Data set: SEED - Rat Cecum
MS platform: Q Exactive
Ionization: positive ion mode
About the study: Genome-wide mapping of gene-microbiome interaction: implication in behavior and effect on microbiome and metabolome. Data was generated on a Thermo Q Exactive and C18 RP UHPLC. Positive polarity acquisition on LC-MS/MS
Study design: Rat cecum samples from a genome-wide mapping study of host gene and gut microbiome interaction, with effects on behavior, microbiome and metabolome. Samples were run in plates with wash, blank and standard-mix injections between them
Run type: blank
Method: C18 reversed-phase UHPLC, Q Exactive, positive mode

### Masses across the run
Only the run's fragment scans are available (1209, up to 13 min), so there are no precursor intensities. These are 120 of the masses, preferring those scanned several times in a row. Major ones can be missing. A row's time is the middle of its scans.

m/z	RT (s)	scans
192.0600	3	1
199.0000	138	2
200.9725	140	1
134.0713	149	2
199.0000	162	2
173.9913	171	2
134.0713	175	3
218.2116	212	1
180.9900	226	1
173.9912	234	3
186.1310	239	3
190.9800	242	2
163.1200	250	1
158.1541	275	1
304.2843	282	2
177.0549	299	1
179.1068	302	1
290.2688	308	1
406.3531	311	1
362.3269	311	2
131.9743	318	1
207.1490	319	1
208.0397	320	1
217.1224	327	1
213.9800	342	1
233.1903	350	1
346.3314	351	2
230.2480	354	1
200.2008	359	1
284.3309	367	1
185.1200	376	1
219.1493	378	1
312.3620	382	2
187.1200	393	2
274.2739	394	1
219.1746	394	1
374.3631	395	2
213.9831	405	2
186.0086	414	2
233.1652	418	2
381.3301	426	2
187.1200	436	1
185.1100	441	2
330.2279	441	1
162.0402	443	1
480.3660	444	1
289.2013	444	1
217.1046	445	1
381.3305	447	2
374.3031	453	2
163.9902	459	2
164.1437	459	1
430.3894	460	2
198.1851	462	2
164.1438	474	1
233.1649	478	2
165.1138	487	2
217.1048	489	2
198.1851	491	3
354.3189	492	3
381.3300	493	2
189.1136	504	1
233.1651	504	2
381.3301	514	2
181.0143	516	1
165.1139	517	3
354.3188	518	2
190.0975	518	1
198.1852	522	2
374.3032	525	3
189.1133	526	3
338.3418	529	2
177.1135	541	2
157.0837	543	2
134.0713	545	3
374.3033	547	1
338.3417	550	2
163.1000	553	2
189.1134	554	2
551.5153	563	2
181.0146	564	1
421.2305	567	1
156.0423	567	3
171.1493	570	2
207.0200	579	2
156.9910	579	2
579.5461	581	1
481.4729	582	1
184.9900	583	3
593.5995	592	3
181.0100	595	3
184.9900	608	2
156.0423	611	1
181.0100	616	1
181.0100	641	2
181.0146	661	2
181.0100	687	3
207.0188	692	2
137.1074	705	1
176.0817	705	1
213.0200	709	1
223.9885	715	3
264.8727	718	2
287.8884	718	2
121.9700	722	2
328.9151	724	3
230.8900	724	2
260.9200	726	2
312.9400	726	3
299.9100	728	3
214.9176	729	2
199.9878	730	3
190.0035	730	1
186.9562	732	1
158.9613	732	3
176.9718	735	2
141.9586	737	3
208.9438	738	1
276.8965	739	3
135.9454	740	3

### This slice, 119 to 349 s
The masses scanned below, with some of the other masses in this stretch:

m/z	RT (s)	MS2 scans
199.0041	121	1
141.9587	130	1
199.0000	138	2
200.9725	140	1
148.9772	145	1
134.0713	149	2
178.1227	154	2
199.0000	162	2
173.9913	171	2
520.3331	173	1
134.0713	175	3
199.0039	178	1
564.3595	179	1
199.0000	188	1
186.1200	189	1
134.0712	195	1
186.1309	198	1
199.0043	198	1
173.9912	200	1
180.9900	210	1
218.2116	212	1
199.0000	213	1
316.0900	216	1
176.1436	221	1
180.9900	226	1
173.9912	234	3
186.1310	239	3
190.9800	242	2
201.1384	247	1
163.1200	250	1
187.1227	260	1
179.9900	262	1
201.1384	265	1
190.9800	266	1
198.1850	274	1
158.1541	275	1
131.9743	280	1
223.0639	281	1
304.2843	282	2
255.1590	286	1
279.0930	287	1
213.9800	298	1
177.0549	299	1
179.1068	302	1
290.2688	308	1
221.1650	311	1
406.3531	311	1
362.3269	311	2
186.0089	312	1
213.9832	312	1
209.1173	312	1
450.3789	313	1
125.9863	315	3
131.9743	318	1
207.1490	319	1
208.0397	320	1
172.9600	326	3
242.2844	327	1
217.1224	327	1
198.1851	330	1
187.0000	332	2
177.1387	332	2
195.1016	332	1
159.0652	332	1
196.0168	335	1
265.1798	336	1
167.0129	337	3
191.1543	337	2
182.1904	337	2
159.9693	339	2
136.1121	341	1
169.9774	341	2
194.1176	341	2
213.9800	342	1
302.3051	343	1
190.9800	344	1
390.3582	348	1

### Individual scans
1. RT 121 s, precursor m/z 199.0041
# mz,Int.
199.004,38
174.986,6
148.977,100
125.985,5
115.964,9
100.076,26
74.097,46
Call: Likely inorganic or metal-containing ion. (p = 0.80)

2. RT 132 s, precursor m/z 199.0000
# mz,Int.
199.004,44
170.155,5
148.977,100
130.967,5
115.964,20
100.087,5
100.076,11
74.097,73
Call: Likely inorganic or metal-containing ion. (p = 0.80)

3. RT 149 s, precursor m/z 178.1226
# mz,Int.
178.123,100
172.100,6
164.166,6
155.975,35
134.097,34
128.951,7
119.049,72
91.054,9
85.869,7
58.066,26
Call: Ion C11H16NO+, likely [M]+ of C11H16NO; structure open. (p = 0.83).
Peaks: 178.123 C11H16NO+ (precursor); 134.097 C9H12N+ (loss of C2H4O); 119.049 C8H7O+ (loss of C3H9N); 91.054 C7H7+ (loss of C4H9NO); 58.066 C3H8N+ (loss of C8H8O)
Chance of each structure for C11H16NO [M]+: (2-formylphenyl)methyl-trimethylazanium, C[N+](C)(C)Cc1ccccc1C=O (0.18); trimethyl(phenacyl)azanium, C[N+](C)(C)CC(=O)c1ccccc1 (0.14); (3-formylphenyl)methyl-trimethylazanium, C[N+](C)(C)Cc1cccc(C=O)c1 (0.12); (4-formylphenyl)methyl-trimethylazanium, C[N+](C)(C)Cc1ccc(C=O)cc1 (0.10); not listed (0.46)

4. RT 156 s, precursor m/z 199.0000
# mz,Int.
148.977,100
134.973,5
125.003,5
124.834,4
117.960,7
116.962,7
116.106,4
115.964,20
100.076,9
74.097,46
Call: Likely inorganic or metal-containing ion. (p = 0.80)

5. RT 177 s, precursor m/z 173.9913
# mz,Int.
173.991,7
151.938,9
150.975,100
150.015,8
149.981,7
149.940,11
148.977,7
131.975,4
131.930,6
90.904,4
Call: Likely inorganic or metal-containing ion. (p = 0.80)

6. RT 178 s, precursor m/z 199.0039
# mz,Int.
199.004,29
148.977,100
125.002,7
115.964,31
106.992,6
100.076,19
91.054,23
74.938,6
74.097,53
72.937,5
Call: Likely inorganic or metal-containing ion. (p = 0.80)

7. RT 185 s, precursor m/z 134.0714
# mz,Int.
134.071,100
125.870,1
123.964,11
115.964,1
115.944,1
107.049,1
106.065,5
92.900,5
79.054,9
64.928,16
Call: The ion is C7H8N3+.

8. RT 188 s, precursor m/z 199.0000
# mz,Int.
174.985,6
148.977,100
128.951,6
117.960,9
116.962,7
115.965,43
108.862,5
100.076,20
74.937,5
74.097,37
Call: Likely inorganic or metal-containing ion. (p = 0.80)

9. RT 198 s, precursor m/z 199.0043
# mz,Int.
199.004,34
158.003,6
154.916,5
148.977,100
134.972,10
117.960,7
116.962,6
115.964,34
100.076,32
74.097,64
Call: Likely inorganic or metal-containing ion. (p = 0.80)

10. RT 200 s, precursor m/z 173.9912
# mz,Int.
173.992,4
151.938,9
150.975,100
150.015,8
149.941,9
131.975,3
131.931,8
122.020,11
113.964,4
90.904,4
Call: Likely inorganic or metal-containing ion. (p = 0.80)

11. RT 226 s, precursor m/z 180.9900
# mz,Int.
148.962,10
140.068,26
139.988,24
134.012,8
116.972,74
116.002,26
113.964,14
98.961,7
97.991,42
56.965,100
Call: Likely inorganic or metal-containing ion. (p = 0.80)

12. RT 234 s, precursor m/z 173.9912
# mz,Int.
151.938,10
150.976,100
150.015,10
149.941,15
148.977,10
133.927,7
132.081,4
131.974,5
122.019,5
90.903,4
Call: Likely inorganic or metal-containing ion. (p = 0.80)

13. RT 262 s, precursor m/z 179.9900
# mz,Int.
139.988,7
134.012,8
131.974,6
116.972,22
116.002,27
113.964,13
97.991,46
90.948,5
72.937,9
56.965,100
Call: Likely inorganic or metal-containing ion. (p = 0.80)

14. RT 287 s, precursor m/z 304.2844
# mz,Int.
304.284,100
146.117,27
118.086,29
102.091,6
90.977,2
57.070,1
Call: Ion C17H38NO3+, likely [M+H]+ of C17H37NO3; structure open. (p = 0.93).
Peaks: 304.284 C17H38NO3+ (precursor); 146.117 C7H16NO2+ (loss of C10H22O); 118.086 C5H12NO2+ (loss of C12H26O); 102.091 C5H12NO+; 57.070 C4H9+
Chance of each structure for C17H37NO3 [M+H]+: 2-[3-decoxypropyl(2-hydroxyethyl)amino]ethanol, CCCCCCCCCCOCCCN(CCO)CCO (0.35); 2-[2-hydroxyethyl-[3-(8-methylnonoxy)propyl]amino]ethanol, CC(C)CCCCCCCOCCCN(CCO)CCO (0.09); not listed (0.56)

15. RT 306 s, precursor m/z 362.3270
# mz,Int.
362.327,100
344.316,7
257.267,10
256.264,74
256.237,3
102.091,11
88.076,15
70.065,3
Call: Ion C20H44NO4+, likely [M+H]+ of C20H43NO4; structure open. (p = 0.97).
Peaks: 362.327 C20H44NO4+ (precursor); 344.316 C20H42NO3+ (loss of H2O); 256.264 C16H34NO+ (loss of C4H10O3); 102.091 C5H12NO+; 88.076 C4H10NO+; 70.065 C4H8N+
Chance of each structure for C20H43NO4 [M+H]+: CCCCCCCCCCCCN(CCO)CCOCCOCCO (in silico) (0.15); CCCCCCCCCCCCN(CCOCCO)CCOCCO (0.06); not listed (0.79)

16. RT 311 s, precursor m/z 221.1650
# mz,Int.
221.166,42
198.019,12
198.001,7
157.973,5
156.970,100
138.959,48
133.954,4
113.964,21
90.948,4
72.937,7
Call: Likely inorganic or metal-containing ion. (p = 0.80)

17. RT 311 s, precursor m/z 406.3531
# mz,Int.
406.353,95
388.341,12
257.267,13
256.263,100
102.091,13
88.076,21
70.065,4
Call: Likely CCCCCCCCCCCCN(CCO)CCOCCOCCOCCO or a close isomer (C22H47NO5, [M+H]+). (p = 0.71). Likely class: Organonitrogen compounds.
Peaks: 406.353 C22H48NO5+ (precursor); 388.341 C22H46NO4+ (loss of H2O); 256.263 C16H34NO+ (loss of C6H14O4); 102.091 C5H12NO+; 88.076 C4H10NO+

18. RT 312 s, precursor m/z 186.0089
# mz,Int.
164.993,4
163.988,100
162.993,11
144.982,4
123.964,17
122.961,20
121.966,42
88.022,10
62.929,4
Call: Likely inorganic or metal-containing ion. (p = 0.80)

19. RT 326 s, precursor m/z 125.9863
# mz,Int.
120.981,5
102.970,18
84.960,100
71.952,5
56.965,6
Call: Probably not a sample metabolite as such: calcium adduct ion, CaC3H4NO2+. (p = 0.65)

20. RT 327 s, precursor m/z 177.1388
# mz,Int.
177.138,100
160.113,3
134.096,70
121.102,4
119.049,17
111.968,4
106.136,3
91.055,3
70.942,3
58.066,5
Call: Ion C11H17N2+, likely [M+H]+ of C11H16N2; structure open. (p = 0.87).
Peaks: 177.138 C11H17N2+ (precursor); 134.096 C9H12N+ (loss of C2H5N); 121.102 C9H13+ (loss of C2H4N2); 91.055 C7H7+ (loss of C4H10N2); 58.066 C3H8N+ (loss of C8H9N)
Chance of each structure for C11H16N2 [M+H]+: 1-(3-Methylphenyl)piperazine, Cc1cccc(N2CCNCC2)c1 (0.20); 1-(4-methylphenyl)piperazine, Cc1ccc(N2CCNCC2)cc1 (0.05); Ortho-Methylphenylpiperazine, Cc1ccccc1N1CCNCC1 (0.03); 1-methyl-3-phenylpiperazine, CN1CCNC(c2ccccc2)C1 (0.03); not listed (0.69)

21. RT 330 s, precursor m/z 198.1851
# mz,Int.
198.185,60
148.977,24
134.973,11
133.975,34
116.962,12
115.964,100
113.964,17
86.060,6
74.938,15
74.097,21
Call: Ion formula probably C12H24NO+. A better scan would help confirm this. Much of the strong signal is not assigned to this ion.

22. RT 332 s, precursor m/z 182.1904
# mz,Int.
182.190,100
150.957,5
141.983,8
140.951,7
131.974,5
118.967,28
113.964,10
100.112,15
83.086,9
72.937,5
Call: The ion is C12H24N+.

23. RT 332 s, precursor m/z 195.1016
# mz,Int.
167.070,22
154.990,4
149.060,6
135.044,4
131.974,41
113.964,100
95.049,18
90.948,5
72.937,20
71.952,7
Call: Ion C11H15O3+, likely [M+H]+ of C11H14O3; structure open. Much of the strong signal is not assigned to this ion.

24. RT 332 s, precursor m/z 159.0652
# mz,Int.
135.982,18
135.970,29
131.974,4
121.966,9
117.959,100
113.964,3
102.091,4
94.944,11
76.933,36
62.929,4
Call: Likely inorganic or metal-containing ion. (p = 0.80)

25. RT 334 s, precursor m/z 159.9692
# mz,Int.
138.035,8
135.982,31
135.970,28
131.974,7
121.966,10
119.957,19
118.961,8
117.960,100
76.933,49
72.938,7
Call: Likely inorganic or metal-containing ion. (p = 0.80)

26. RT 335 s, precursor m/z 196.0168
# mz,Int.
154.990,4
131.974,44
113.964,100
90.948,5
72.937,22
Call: Likely inorganic or metal-containing ion. (p = 0.80)

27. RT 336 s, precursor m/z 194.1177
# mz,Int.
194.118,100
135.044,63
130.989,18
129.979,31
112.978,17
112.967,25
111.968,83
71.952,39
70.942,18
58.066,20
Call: Ion C11H16NO2+, likely [M]+ of C11H16NO2; structure open. Much of the strong signal is not assigned to this ion.

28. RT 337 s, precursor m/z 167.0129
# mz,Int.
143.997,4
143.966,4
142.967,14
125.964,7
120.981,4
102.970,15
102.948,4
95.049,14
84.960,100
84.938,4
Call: Likely inorganic or metal-containing ion. (p = 0.80)

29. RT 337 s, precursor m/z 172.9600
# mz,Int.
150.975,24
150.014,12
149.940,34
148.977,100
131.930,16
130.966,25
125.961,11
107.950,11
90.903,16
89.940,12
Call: Likely inorganic or metal-containing ion. (p = 0.80)

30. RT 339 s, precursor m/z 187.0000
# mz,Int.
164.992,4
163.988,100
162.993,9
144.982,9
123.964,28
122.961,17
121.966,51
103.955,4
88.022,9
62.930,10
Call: Likely inorganic or metal-containing ion. (p = 0.80)

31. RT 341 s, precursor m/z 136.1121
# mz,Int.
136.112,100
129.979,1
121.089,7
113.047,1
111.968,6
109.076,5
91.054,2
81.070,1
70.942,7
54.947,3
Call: The ion is C9H14N+.

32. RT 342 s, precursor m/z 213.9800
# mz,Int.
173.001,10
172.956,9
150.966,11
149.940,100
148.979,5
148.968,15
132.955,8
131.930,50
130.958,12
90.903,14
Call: Likely inorganic or metal-containing ion. (p = 0.80)

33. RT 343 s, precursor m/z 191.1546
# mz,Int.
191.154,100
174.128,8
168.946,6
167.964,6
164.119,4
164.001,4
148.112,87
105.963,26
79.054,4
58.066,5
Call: Ion C12H19N2+, likely [M+H]+ of C12H18N2; structure open. (p = 0.88).
Peaks: 191.154 C12H19N2+ (precursor); 174.128 C12H16N+ (loss of NH3); 148.112 C10H14N+ (loss of C2H5N); 79.054 C6H7+ (loss of C6H12N2); 58.066 C3H8N+ (loss of C9H11N)

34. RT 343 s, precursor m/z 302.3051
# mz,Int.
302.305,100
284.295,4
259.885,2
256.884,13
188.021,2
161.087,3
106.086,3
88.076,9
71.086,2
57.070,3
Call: The ion is C18H40NO2+.

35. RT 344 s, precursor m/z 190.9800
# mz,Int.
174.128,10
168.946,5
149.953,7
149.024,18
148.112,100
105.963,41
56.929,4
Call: Likely inorganic or metal-containing ion. A better scan would help confirm this. (p = 0.71)

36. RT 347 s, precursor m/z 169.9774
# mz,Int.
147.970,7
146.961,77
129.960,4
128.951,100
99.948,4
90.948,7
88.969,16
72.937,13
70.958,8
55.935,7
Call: Likely inorganic or metal-containing ion. (p = 0.80)

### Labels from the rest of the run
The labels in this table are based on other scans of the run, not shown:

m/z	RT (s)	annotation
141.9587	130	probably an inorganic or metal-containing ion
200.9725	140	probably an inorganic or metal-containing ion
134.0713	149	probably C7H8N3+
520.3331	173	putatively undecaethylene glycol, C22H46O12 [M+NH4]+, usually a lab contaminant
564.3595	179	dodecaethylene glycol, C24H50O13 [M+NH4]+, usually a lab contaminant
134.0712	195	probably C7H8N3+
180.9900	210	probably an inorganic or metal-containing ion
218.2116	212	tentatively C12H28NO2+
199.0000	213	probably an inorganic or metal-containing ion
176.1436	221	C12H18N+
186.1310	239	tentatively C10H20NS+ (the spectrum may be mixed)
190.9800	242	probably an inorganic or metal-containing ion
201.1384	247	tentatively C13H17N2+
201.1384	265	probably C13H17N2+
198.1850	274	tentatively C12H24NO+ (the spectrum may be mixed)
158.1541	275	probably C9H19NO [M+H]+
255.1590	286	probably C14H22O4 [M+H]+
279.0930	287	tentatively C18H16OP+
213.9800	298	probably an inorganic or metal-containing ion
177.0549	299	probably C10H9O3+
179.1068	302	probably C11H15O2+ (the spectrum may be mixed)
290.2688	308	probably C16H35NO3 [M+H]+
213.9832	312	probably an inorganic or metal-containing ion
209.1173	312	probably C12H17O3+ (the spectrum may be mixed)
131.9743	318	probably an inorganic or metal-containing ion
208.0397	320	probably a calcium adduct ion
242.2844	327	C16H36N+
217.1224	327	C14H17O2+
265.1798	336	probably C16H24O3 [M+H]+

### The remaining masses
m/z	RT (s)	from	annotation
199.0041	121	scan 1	probably an inorganic or metal-containing ion
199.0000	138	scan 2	probably an inorganic or metal-containing ion
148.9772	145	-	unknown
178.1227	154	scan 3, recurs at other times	probably C11H16NO [M]+ (perhaps background, or a peak's tail)
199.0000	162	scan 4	probably an inorganic or metal-containing ion
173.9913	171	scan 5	probably an inorganic or metal-containing ion
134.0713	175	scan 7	probably C7H8N3+
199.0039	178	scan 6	probably an inorganic or metal-containing ion
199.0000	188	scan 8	probably an inorganic or metal-containing ion
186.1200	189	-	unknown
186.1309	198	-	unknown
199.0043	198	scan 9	probably an inorganic or metal-containing ion
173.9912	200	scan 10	probably an inorganic or metal-containing ion
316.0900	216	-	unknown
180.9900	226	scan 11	probably an inorganic or metal-containing ion
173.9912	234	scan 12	probably an inorganic or metal-containing ion
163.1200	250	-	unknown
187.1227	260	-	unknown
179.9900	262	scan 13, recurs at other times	probably an inorganic or metal-containing ion (perhaps background, or a peak's tail)
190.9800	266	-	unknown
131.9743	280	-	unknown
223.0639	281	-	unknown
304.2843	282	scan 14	probably C17H37NO3 [M+H]+
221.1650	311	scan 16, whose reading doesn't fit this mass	unknown
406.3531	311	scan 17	likely CCCCCCCCCCCCN(CCO)CCOCCOCCOCCO or an isomer, C22H47NO5 [M+H]+, usually a lab contaminant
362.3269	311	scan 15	probably C20H43NO4 [M+H]+
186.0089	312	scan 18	probably an inorganic or metal-containing ion
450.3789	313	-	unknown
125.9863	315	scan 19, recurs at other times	probably a calcium adduct ion (perhaps background, or a peak's tail)
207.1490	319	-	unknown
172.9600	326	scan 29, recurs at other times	probably an inorganic or metal-containing ion (perhaps background, or a peak's tail)
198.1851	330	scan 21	tentatively C12H24NO+ (the spectrum may be mixed)
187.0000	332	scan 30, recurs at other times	probably an inorganic or metal-containing ion (perhaps background, or a peak's tail)
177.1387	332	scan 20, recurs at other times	probably C11H16N2 [M+H]+ (perhaps background, or a peak's tail)
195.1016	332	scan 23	probably C11H14O3 [M+H]+ (the spectrum may be mixed)
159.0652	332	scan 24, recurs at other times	probably an inorganic or metal-containing ion (perhaps background, or a peak's tail)
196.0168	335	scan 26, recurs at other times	probably an inorganic or metal-containing ion (perhaps background, or a peak's tail)
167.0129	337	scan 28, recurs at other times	probably an inorganic or metal-containing ion (perhaps background, or a peak's tail)
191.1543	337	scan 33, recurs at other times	probably C12H18N2 [M+H]+ (perhaps background, or a peak's tail)
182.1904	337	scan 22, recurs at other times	probably C12H24N+ (perhaps background, or a peak's tail)
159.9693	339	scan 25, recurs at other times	probably an inorganic or metal-containing ion (perhaps background, or a peak's tail)
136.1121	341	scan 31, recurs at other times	probably C9H14N+ (perhaps background, or a peak's tail)
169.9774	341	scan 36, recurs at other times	probably an inorganic or metal-containing ion (perhaps background, or a peak's tail)
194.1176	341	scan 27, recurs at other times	probably C11H16NO2 [M]+ (the spectrum may be mixed) (perhaps background, or a peak's tail)
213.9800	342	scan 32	probably an inorganic or metal-containing ion
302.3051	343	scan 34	probably C18H40NO2+
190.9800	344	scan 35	probably an inorganic or metal-containing ion
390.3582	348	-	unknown